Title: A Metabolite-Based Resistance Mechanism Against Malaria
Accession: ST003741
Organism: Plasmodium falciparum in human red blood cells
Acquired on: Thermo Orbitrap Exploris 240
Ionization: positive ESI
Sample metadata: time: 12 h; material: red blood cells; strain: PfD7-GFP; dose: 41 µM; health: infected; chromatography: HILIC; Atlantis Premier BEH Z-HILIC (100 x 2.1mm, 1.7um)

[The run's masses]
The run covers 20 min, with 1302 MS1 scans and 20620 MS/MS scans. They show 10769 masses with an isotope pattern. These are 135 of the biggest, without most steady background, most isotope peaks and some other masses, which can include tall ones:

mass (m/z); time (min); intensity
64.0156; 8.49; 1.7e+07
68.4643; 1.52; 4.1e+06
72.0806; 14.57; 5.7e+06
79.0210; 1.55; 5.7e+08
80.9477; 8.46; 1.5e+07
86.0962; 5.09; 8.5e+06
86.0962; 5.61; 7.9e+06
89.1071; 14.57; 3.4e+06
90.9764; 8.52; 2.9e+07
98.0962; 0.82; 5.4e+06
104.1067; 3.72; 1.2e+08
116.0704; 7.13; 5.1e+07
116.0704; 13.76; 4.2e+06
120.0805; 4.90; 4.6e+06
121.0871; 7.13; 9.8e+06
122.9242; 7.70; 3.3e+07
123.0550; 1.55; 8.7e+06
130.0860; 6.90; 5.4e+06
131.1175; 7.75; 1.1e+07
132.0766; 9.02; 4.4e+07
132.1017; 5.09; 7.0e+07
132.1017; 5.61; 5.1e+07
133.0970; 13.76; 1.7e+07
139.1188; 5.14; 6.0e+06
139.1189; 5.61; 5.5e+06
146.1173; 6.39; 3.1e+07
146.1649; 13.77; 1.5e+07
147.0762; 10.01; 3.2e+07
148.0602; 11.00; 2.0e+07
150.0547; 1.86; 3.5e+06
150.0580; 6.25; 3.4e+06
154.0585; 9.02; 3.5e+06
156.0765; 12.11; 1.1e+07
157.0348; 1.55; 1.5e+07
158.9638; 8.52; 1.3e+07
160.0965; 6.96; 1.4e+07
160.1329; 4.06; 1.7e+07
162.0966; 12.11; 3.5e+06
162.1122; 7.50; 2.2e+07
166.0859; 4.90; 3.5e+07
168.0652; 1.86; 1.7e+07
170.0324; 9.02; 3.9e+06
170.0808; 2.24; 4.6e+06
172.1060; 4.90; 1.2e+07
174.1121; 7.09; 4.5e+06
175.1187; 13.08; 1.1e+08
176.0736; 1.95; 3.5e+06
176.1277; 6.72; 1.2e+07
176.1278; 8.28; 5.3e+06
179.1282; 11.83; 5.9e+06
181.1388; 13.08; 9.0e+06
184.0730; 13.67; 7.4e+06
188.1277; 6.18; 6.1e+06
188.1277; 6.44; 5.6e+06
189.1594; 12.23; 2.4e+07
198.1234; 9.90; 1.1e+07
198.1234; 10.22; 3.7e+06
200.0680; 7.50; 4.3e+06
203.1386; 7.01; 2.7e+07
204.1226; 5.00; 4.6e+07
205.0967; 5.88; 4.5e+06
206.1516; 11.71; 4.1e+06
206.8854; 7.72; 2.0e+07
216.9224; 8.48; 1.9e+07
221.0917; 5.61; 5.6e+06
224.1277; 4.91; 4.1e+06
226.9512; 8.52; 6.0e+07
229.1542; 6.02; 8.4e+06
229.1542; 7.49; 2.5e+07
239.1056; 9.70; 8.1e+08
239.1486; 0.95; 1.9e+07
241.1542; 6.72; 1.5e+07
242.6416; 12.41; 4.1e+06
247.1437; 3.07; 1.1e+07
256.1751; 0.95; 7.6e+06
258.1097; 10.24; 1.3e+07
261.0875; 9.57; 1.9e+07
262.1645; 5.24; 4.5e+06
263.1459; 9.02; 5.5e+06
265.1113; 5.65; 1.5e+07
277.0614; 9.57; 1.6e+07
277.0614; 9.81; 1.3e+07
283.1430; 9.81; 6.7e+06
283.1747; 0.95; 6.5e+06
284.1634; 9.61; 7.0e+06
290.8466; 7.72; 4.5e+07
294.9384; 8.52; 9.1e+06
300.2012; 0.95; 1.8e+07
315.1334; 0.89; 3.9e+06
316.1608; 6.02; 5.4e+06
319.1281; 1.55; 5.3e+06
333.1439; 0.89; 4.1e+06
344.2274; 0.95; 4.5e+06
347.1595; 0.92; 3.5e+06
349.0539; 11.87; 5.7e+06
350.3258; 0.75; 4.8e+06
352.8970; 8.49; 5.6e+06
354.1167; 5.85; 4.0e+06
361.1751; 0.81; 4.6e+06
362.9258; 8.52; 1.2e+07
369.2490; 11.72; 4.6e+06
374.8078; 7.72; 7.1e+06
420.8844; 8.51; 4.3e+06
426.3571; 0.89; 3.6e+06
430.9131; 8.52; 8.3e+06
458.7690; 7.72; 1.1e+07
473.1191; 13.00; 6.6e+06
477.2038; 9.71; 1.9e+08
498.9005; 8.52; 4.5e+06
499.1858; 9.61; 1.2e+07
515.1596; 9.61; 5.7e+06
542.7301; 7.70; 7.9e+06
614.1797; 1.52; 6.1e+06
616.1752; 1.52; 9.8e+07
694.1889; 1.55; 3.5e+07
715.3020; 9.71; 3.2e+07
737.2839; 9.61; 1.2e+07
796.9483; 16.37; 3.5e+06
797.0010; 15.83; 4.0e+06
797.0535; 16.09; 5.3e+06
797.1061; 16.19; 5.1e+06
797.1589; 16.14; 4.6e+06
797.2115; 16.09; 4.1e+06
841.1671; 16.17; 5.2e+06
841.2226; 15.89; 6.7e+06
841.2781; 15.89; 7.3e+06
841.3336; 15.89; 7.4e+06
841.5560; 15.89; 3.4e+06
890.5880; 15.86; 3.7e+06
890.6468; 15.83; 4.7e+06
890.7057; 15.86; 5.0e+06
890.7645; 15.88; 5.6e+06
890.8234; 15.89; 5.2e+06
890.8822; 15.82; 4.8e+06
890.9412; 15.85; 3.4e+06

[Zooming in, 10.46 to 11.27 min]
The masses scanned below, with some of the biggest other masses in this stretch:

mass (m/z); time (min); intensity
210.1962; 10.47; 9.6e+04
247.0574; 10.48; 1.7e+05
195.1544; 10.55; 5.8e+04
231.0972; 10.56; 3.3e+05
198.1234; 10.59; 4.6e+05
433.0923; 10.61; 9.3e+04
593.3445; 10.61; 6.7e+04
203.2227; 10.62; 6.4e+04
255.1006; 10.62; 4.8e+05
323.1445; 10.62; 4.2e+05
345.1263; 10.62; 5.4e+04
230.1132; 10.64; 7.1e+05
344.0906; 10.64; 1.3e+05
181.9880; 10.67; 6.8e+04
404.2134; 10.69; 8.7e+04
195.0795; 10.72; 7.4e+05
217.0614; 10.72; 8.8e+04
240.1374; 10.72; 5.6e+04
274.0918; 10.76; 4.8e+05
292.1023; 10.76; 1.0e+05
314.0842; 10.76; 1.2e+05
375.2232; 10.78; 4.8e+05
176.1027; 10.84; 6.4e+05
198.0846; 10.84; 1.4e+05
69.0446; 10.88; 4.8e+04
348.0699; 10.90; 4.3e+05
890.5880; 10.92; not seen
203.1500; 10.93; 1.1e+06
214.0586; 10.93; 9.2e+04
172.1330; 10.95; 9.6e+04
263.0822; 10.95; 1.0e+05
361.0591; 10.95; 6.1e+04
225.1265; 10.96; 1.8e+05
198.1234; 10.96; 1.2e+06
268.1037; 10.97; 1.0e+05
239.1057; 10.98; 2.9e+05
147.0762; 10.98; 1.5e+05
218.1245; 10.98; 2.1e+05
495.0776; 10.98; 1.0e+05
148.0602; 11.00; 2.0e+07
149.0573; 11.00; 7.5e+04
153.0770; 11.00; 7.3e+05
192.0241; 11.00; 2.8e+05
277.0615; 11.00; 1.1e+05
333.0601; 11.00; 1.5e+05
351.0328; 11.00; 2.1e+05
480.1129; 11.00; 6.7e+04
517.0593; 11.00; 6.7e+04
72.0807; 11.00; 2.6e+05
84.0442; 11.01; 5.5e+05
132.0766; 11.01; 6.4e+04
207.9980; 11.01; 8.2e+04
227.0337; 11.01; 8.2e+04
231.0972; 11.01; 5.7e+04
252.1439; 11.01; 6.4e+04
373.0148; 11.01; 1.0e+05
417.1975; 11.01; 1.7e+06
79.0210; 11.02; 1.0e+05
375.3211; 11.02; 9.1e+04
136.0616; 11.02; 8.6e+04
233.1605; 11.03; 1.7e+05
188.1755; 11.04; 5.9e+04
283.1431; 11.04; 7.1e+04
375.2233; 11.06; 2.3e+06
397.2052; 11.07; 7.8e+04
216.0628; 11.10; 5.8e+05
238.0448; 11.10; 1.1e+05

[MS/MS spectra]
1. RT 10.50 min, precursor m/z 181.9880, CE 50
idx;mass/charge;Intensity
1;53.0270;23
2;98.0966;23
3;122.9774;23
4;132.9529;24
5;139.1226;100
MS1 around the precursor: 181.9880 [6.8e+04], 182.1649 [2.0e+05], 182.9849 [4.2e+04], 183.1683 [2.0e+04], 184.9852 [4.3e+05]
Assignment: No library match. No confident formula. The spectrum may be mixed.

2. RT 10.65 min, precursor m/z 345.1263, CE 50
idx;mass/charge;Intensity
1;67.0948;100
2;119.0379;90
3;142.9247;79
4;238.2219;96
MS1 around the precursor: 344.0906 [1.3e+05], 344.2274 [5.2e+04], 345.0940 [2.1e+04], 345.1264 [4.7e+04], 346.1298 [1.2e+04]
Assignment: Ion formula probably C12H22N2NaO8+. This ion alone may not settle the call. Much of the strong signal is not assigned to this ion. The spectrum may be mixed.

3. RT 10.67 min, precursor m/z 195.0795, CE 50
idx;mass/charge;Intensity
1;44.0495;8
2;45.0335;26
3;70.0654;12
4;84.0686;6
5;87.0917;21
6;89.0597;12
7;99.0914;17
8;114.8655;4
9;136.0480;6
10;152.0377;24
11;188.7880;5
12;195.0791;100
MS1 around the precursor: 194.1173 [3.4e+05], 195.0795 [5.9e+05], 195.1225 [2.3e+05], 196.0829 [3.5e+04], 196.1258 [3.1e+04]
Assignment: The ion is C6H15N2O3S+. (p = 1.00). Class: Diazinanes.
Fragment ions:
- 44.0495 C2H6N+
- 45.0335 C2H5O+
- 70.0654 C4H8N+
- 87.0917 C4H11N2+
- 89.0597 C4H9O2+
- 99.0914 C5H11N2+ (CH4O3S lost)
- 152.0377 C4H10NO3S+ (C2H5N lost)
- 195.0791 C6H15N2O3S+ (precursor)

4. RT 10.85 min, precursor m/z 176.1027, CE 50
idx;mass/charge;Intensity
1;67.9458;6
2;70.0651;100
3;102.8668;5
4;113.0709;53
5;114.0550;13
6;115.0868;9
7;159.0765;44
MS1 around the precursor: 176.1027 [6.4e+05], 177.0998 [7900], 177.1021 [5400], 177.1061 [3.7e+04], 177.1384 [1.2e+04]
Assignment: [M+H]+, C6H13N3O3, NC(=O)NCCCC(N)C(=O)O, Citrulline [level 2]. Class: Organic acids and derivatives / Carboxylic acids and derivatives.
Fragment ions:
- 70.0651 C4H8N+
- 113.0709 C5H9N2O+ (CH5NO2 lost)
- 114.0550 C5H8NO2+ (CH6N2O lost)
- 115.0868 C5H11N2O+ (CH3NO2 lost)
- 159.0765 C6H11N2O3+ (NH3 lost)

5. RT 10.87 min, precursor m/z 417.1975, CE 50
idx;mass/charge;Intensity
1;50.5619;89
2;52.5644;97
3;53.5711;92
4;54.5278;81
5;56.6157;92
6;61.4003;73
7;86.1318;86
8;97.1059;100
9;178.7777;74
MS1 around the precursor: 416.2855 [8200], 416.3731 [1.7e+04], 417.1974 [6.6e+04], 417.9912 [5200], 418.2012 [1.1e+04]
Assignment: The ion is C17H29N4O8+. A better scan would help confirm this. Much of the strong signal is not assigned to this ion.

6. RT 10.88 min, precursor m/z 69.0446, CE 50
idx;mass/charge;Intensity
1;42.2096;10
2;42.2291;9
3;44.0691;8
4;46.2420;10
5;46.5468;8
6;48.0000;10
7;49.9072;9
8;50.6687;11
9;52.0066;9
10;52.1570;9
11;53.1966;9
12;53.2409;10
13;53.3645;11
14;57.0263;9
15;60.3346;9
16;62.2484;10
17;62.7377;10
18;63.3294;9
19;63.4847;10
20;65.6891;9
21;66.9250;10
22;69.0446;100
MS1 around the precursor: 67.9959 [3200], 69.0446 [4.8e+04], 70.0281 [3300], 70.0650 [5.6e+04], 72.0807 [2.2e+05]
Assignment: Ion formula probably C3H5N2+.

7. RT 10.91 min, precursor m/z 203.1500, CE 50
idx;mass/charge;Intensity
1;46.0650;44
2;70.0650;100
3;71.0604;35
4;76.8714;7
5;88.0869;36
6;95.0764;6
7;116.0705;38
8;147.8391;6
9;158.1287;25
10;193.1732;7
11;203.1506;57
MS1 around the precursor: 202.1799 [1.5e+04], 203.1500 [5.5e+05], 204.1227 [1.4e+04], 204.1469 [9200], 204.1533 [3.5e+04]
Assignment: Likely formula C8H18N4O2 ([M+H]+, ion C8H19N4O2+). (p = 0.99). Class: Carboxylic acids and derivatives.
Fragment ions:
- 46.0650 C2H8N+
- 70.0650 C4H8N+
- 71.0604 C3H7N2+
- 88.0869 C3H10N3+
- 116.0705 C5H10NO2+ (C3H9N3 lost)
- 158.1287 C7H16N3O+ (CH3NO lost)
- 203.1506 C8H19N4O2+ (precursor)

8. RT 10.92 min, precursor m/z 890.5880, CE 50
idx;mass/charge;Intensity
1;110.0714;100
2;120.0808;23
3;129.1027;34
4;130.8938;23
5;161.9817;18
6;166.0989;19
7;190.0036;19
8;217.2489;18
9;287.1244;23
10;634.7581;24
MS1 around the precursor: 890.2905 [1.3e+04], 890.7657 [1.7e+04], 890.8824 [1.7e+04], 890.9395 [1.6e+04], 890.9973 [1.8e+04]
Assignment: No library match. No confident formula. By mass alone: 120.0808 C8H10N+, 110.0714 C5H8N3+.

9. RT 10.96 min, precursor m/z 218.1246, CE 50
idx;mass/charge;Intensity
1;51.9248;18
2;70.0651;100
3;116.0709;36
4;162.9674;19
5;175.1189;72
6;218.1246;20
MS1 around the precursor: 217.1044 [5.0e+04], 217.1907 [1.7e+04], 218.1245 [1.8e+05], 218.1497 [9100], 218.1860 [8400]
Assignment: The ion is C7H16N5O3+. (p = 0.99). Class: Carboxylic acids and derivatives.
Fragment ions:
- 70.0651 C4H8N+
- 116.0709 C5H10NO2+
- 175.1189 C6H15N4O2+ (HNCO lost)
- 218.1246 C7H16N5O3+ (precursor)

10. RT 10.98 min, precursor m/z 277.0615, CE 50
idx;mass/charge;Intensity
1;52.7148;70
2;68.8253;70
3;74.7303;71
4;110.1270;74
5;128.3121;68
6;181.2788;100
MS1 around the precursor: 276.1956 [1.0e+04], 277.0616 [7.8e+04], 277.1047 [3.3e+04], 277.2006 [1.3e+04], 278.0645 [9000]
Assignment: The ion is C8H18KN2O4S+. This ion alone may not settle the call. Much of the strong signal is not assigned to this ion.

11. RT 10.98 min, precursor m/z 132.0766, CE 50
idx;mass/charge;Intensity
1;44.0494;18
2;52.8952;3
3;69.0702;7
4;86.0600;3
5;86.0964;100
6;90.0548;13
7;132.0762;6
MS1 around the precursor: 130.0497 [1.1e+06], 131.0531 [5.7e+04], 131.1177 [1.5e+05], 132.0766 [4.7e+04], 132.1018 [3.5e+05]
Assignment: The ion is C4H10N3O2+. Much of the strong signal is not assigned to this ion. The spectrum may be mixed.

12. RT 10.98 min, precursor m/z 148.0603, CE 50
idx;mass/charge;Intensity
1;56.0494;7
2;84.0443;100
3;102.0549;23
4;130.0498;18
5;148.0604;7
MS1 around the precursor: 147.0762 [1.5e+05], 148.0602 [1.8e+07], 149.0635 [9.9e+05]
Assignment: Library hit: glutamic acid; C5H9NO4; [M+H]+; NC(CCC(=O)O)C(=O)O. Belongs to Carboxylic acids and derivatives.
Fragment ions:
- 56.0494 C3H6N+ (C2H4O4 lost)
- 84.0443 C4H6NO+ (CH2O2 + H2O lost)
- 102.0549 C4H8NO2+ (CH2O2 lost)
- 130.0498 C5H8NO3+ (H2O lost)
- 148.0604 C5H10NO4+ (precursor)

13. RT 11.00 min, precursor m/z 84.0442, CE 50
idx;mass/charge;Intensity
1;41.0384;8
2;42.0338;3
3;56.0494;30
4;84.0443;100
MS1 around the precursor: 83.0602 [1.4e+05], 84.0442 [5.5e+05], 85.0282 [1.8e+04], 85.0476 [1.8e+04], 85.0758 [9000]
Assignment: Comes out with scan 12, whose fragments include this mass, so it may be a piece broken off in the ion source. Without that clue: The ion is C4H6NO+. Possibly formed in the source. (p = 1.00).
Fragment ions:
- 41.0384 C3H5+ (HNCO lost)
- 42.0338 C2H4N+ (C2H2O lost)
- 56.0494 C3H6N+ (CO lost)
- 84.0443 C4H6NO+ (precursor)

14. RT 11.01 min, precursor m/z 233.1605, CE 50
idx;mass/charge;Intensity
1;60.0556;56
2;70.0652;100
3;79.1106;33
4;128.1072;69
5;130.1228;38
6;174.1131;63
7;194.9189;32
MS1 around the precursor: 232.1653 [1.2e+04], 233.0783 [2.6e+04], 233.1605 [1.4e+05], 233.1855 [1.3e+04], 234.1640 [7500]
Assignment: Likely formula C9H20N4O3 ([M+H]+, ion C9H21N4O3+). (p = 0.96). Class: Carboxylic acids and derivatives.
Fragment ions:
- 70.0652 C4H8N+
- 128.1072 C7H14NO+
- 130.1228 C7H16NO+
- 174.1131 C8H16NO3+ (CH5N3 lost)

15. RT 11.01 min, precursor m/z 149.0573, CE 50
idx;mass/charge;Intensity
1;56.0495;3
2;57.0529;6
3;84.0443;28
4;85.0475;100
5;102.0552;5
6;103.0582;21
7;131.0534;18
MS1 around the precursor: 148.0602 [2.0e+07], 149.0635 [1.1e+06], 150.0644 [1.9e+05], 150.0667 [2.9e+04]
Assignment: Ion formula probably C7H10NaO2+. This ion alone may not settle the call. Much of the strong signal is not assigned to this ion. The spectrum may be mixed.

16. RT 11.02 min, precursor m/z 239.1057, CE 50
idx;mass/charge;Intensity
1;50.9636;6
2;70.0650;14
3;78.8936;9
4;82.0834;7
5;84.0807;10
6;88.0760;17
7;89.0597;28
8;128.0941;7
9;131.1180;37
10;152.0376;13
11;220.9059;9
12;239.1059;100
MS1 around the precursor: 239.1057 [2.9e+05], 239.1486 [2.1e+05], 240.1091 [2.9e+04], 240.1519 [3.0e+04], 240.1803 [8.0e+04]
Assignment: C8H18N2O4S, seen as [M+H]+; assigned to 4-(2-Hydroxyethyl)-1-piperazineethanesulfonic acid, O=S(=O)(O)CCN1CCN(CCO)CC1. (p = 0.91). Class: Diazinanes.
Fragment ions:
- 70.0650 C4H8N+
- 84.0807 C5H10N+
- 88.0760 C4H10NO+
- 89.0597 C4H9O2+
- 131.1180 C6H15N2O+ (*N1CCN(CCO)CC1)
- 152.0376 C4H10NO3S+ (C4H9NO lost)
- 239.1059 C8H19N2O4S+ (precursor)
Ranked candidates for C8H18N2O4S [M+H]+:
- 4-(2-Hydroxyethyl)-1-piperazineethanesulfonic acid, O=S(=O)(O)CCN1CCN(CCO)CC1 (0.91)
- something else (0.09)

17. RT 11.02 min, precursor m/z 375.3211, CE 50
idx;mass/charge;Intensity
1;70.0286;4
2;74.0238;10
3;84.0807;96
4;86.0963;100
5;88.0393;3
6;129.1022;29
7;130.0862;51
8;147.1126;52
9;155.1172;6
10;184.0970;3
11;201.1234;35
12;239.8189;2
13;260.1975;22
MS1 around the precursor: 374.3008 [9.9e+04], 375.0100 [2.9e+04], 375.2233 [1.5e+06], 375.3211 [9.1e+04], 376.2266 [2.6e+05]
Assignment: The ion is C20H43N2O4+. A better scan would help confirm this. (p = 0.95) The spectrum may be mixed.
Fragment ions:
- 74.0238 C2H4NO2+
- 84.0807 C5H10N+
- 86.0963 C5H12N+
- 129.1022 C6H13N2O+
- 130.0862 C6H12NO2+
- 147.1126 C6H15N2O2+
- 155.1172 C8H15N2O+
- 201.1234 C9H17N2O3+

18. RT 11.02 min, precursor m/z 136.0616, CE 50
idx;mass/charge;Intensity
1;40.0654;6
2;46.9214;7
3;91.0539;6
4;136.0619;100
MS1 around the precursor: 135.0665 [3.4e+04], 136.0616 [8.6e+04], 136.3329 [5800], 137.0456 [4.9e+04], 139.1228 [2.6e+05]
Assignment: Ion formula probably C5H6N5+. Possibly formed in the source.

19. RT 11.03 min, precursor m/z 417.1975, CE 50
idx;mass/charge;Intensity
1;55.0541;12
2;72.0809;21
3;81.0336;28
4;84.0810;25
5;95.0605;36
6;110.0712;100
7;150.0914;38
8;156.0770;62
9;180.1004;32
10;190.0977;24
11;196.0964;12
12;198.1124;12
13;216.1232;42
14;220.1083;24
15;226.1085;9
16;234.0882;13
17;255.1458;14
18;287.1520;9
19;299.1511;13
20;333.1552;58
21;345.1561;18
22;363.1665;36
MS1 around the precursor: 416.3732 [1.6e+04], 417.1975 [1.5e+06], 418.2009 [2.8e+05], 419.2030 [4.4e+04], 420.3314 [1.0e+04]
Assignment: Tentatively CC(C)C(NCC1(O)OCC(O)C(O)C1O)C(=O)NC(Cc1cnc[nH]1)C(=O)O or a related isomer (C17H28N4O8, [M+H]+). (p = 0.51). Class: Carboxylic acids and derivatives.
Fragment ions:
- 55.0541 C4H7+
- 72.0809 C4H10N+
- 81.0336 C5H5O+
- 84.0810 C5H10N+
- 95.0605 C5H7N2+
- 110.0712 C5H8N3+
- 150.0914 C9H12NO+
- 156.0770 C6H10N3O2+
- 180.1004 C8H12N4O+•
- 190.0977 C10H12N3O+
- 196.0964 C10H14NO3+
- 198.1124 C10H16NO3+
- 216.1232 C10H18NO4+
- 220.1083 C11H14N3O2+
- 234.0882 C13H14O4+•
- 255.1458 C11H19N4O3+
- 333.1552 C16H21N4O4+
- 345.1561 C17H21N4O4+
- 363.1665 C17H23N4O5+ (3 H2O lost)
Ranked candidates for C17H28N4O8 [M+H]+:
- CC(C)C(NCC1(O)OCC(O)C(O)C1O)C(=O)NC(Cc1cnc[nH]1)C(=O)O (0.09)
- CC(C)C(NCC(=O)C(O)C(O)C(O)CO)C(=O)NC(Cc1cnc[nH]1)C(=O)O (in silico) (0.07)
- CC(C)C(NCC1(O)OC(CO)C(O)C1O)C(=O)NC(Cc1cnc[nH]1)C(=O)O (0.06)
- something else (0.78)

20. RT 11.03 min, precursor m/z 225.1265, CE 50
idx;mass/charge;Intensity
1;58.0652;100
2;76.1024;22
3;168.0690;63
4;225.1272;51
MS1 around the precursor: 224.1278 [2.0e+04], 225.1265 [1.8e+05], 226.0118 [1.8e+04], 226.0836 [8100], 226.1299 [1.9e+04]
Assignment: Likely formula C8H20N2O3S ([M+H]+, ion C8H21N2O3S+). (p = 0.71).
Fragment ions:
- 58.0652 C3H8N+
- 168.0690 C5H14NO3S+ (C3H7N lost)
- 225.1272 C8H21N2O3S+ (precursor)

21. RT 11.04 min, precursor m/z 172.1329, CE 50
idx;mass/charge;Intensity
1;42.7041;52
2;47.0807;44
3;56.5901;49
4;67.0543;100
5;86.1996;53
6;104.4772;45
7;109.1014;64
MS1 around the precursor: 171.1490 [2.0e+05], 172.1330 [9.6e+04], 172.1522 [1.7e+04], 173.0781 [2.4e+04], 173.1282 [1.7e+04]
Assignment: The ion is C9H18NO2+. Much of the strong signal is not assigned to this ion.

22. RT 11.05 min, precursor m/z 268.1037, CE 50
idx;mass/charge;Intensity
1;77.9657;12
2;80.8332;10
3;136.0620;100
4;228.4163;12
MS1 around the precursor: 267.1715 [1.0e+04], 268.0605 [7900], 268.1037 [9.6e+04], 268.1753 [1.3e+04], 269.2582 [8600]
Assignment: The ion is C10H14N5O4+. A better scan would help confirm this. (p = 0.97).
Fragment ions:
- 136.0620 C5H6N5+
Ranked candidates for C10H13N5O4 [M+H]+:
- 2-(hydroxymethyl)-5-(2-imino-1H-purin-9-yl)oxolane-3,4-diol, N=c1nc2c(c[nH]1)ncn2C1OC(CO)C(O)C1O (0.14)
- Adenosine, Nc1ncnc2c1ncn2C1OC(CO)C(O)C1O (0.04)
- 2-(6-aminopurin-9-yl)oxane-3,4,5-triol, Nc1ncnc2c1ncn2C1OCC(O)C(O)C1O (0.04)
- something else (0.78)

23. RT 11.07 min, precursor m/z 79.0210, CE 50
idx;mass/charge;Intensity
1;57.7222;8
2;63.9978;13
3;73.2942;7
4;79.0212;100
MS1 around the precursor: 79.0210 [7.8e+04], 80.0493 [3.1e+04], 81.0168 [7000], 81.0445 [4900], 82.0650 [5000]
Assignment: The ion is C2H7OS+. A better scan would help confirm this.

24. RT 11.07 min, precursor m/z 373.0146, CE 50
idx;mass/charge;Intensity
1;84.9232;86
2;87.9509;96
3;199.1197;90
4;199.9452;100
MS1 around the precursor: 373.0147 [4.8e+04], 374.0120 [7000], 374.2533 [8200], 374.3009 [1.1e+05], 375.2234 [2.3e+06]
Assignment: Reads as inorganic or metal-containing ion. (p = 0.65)

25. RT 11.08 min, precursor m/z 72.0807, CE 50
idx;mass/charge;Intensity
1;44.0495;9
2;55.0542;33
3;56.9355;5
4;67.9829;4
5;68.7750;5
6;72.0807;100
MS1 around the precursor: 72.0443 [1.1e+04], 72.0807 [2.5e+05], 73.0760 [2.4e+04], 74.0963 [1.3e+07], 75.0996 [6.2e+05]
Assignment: Likely formula C4H9N ([M+H]+, ion C4H10N+). (p = 0.87).
Fragment ions:
- 44.0495 C2H6N+ (C2H4 lost)
- 55.0542 C4H7+ (NH3 lost)
- 72.0807 C4H10N+ (precursor)
Ranked candidates:
- Pyrrolidine, C1CCNC1 as [M+H]+ (0.20)
- 1-amino-2-methylpropan-2-ol, CC(C)(O)CN as [M+H-H2O]+ (0.05)
- something else (0.75)

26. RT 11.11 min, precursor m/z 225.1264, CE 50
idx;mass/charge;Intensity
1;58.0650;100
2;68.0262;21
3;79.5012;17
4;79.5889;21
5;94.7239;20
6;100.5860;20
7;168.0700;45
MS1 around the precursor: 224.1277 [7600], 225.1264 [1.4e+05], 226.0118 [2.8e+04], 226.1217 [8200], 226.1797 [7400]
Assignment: Ion formula probably C8H21N2O3S+.

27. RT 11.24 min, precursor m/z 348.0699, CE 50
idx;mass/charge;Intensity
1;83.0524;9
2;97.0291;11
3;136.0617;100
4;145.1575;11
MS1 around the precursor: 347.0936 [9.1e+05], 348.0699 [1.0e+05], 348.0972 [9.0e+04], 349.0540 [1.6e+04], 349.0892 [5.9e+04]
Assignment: Tentatively adenosine 5'-monophosphate, Nc1ncnc2c1ncn2C1OC(COP(=O)(O)O)C(O)C1O or a related isomer (C10H14N5O7P, [M+H]+). (p = 0.53) The spectrum may be mixed.
Fragment ions:
- 97.0291 C5H5O2+
- 136.0617 C5H6N5+
Ranked candidates for C10H14N5O7P [M+H]+:
- adenosine 5'-monophosphate, Nc1ncnc2c1ncn2C1OC(COP(=O)(O)O)C(O)C1O (0.43)
- 2'-Deoxyguanosine 5'-monophosphate, Nc1nc(O)c2ncn(C3CC(O)C(COP(=O)(O)O)O3)c2n1 (0.09)
- 2'-Adenylic acid, Nc1ncnc2c1ncn2C1OC(CO)C(O)C1OP(=O)(O)O (0.07)
- something else (0.41)

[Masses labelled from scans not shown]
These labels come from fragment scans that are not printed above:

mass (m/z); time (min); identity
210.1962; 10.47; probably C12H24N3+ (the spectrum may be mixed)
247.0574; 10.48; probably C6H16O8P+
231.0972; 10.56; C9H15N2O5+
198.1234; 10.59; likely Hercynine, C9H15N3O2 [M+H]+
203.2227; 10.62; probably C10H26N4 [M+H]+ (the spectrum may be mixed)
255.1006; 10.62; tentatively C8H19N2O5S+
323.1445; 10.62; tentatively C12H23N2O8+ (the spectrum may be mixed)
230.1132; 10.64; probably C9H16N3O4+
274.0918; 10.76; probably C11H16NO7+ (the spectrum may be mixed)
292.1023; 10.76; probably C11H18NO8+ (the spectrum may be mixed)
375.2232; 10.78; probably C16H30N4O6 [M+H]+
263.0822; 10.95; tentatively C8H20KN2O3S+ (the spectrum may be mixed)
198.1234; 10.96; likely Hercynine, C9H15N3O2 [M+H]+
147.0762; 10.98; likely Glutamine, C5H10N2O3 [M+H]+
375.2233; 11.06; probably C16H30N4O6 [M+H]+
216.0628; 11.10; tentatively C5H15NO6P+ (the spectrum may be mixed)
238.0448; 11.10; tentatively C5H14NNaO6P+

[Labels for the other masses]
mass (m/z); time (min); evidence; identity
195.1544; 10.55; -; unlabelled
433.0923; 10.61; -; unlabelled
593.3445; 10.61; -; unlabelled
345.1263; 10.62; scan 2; tentatively C12H22N2NaO8+ (the spectrum may be mixed)
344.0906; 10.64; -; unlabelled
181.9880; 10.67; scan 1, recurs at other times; unlabelled (perhaps background, or a peak's tail)
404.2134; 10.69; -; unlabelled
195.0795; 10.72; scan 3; C6H15N2O3S+
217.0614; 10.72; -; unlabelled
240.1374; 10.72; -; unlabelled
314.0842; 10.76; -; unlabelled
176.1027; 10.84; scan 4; putatively Citrulline, C6H13N3O3 [M+H]+
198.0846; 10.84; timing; probably [M+Na]+ of the molecule that gives 176.1027 (putatively Citrulline)
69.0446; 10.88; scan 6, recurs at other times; tentatively C3H5N2+ (perhaps background, or a peak's tail)
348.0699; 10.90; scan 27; tentatively adenosine 5'-monophosphate or an isomer, C10H14N5O7P [M+H]+ (the spectrum may be mixed)
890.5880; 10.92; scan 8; unlabelled
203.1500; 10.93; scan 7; probably C8H18N4O2 [M+H]+
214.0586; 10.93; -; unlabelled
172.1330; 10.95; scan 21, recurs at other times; probably C9H18NO2+ (the spectrum may be mixed) (perhaps background, or a peak's tail)
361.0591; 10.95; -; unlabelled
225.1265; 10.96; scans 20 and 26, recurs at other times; probably C8H20N2O3S [M+H]+ (perhaps background, or a peak's tail)
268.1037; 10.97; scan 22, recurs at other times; probably C10H14N5O4+ (perhaps background, or a peak's tail)
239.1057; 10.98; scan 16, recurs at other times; 4-(2-Hydroxyethyl)-1-piperazineethanesulfonic acid, C8H18N2O4S [M+H]+, usually a lab contaminant (perhaps background, or a peak's tail)
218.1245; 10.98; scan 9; C7H16N5O3+
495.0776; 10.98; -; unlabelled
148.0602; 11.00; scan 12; putatively glutamic acid, C5H9NO4 [M+H]+
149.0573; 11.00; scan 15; tentatively C7H10NaO2+ (the spectrum may be mixed)
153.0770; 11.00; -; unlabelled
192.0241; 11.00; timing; probably [M+2Na-H]+ of the molecule that gives 148.0602 (putatively glutamic acid)
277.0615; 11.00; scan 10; probably C8H18KN2O4S+ (the spectrum may be mixed)
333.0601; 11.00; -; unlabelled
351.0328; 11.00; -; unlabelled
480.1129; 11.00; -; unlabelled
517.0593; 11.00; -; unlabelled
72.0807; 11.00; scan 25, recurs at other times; probably C4H9N [M+H]+ (perhaps background, or a peak's tail)
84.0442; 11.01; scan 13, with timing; C4H6NO+, probably an in-source fragment of the molecule that gives 148.0602 (putatively glutamic acid)
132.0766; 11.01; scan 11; probably C4H10N3O2+ (the spectrum may be mixed)
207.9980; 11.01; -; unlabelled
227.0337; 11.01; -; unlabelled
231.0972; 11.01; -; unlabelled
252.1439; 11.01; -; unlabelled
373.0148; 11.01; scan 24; probably an inorganic or metal-containing ion
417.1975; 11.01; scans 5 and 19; tentatively CC(C)C(NCC1(O)OCC(O)C(O)C1O)C(=O)NC(Cc1cnc[nH]1)C(=O)O or an isomer, C17H28N4O8 [M+H]+
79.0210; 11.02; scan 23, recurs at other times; probably C2H7OS+ (perhaps background, or a peak's tail)
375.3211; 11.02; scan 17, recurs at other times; probably C20H43N2O4+ (the spectrum may be mixed) (perhaps background, or a peak's tail)
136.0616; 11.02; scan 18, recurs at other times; tentatively C5H6N5+ (perhaps background, or a peak's tail)
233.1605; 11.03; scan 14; probably C9H20N4O3 [M+H]+
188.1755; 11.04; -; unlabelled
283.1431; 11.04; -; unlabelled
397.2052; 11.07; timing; probably [M+Na]+ of the molecule that gives 375.2233 (C16H30N4O6)

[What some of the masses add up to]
- At 10.84 min, 2 masses probably come from one molecule, putatively Citrulline (C6H13N3O3): 176.1027 [M+H]+ and 198.0846 [M+Na]+.
- At 11.00 min, 3 masses probably come from one molecule, putatively glutamic acid (C5H9NO4): 148.0602 [M+H]+, 192.0241 [M+2Na-H]+ and 84.0442 fragment.
- At 11.06 min, 2 masses probably come from one molecule, C16H30N4O6: 375.2233 [M+H]+ and 397.2052 [M+Na]+.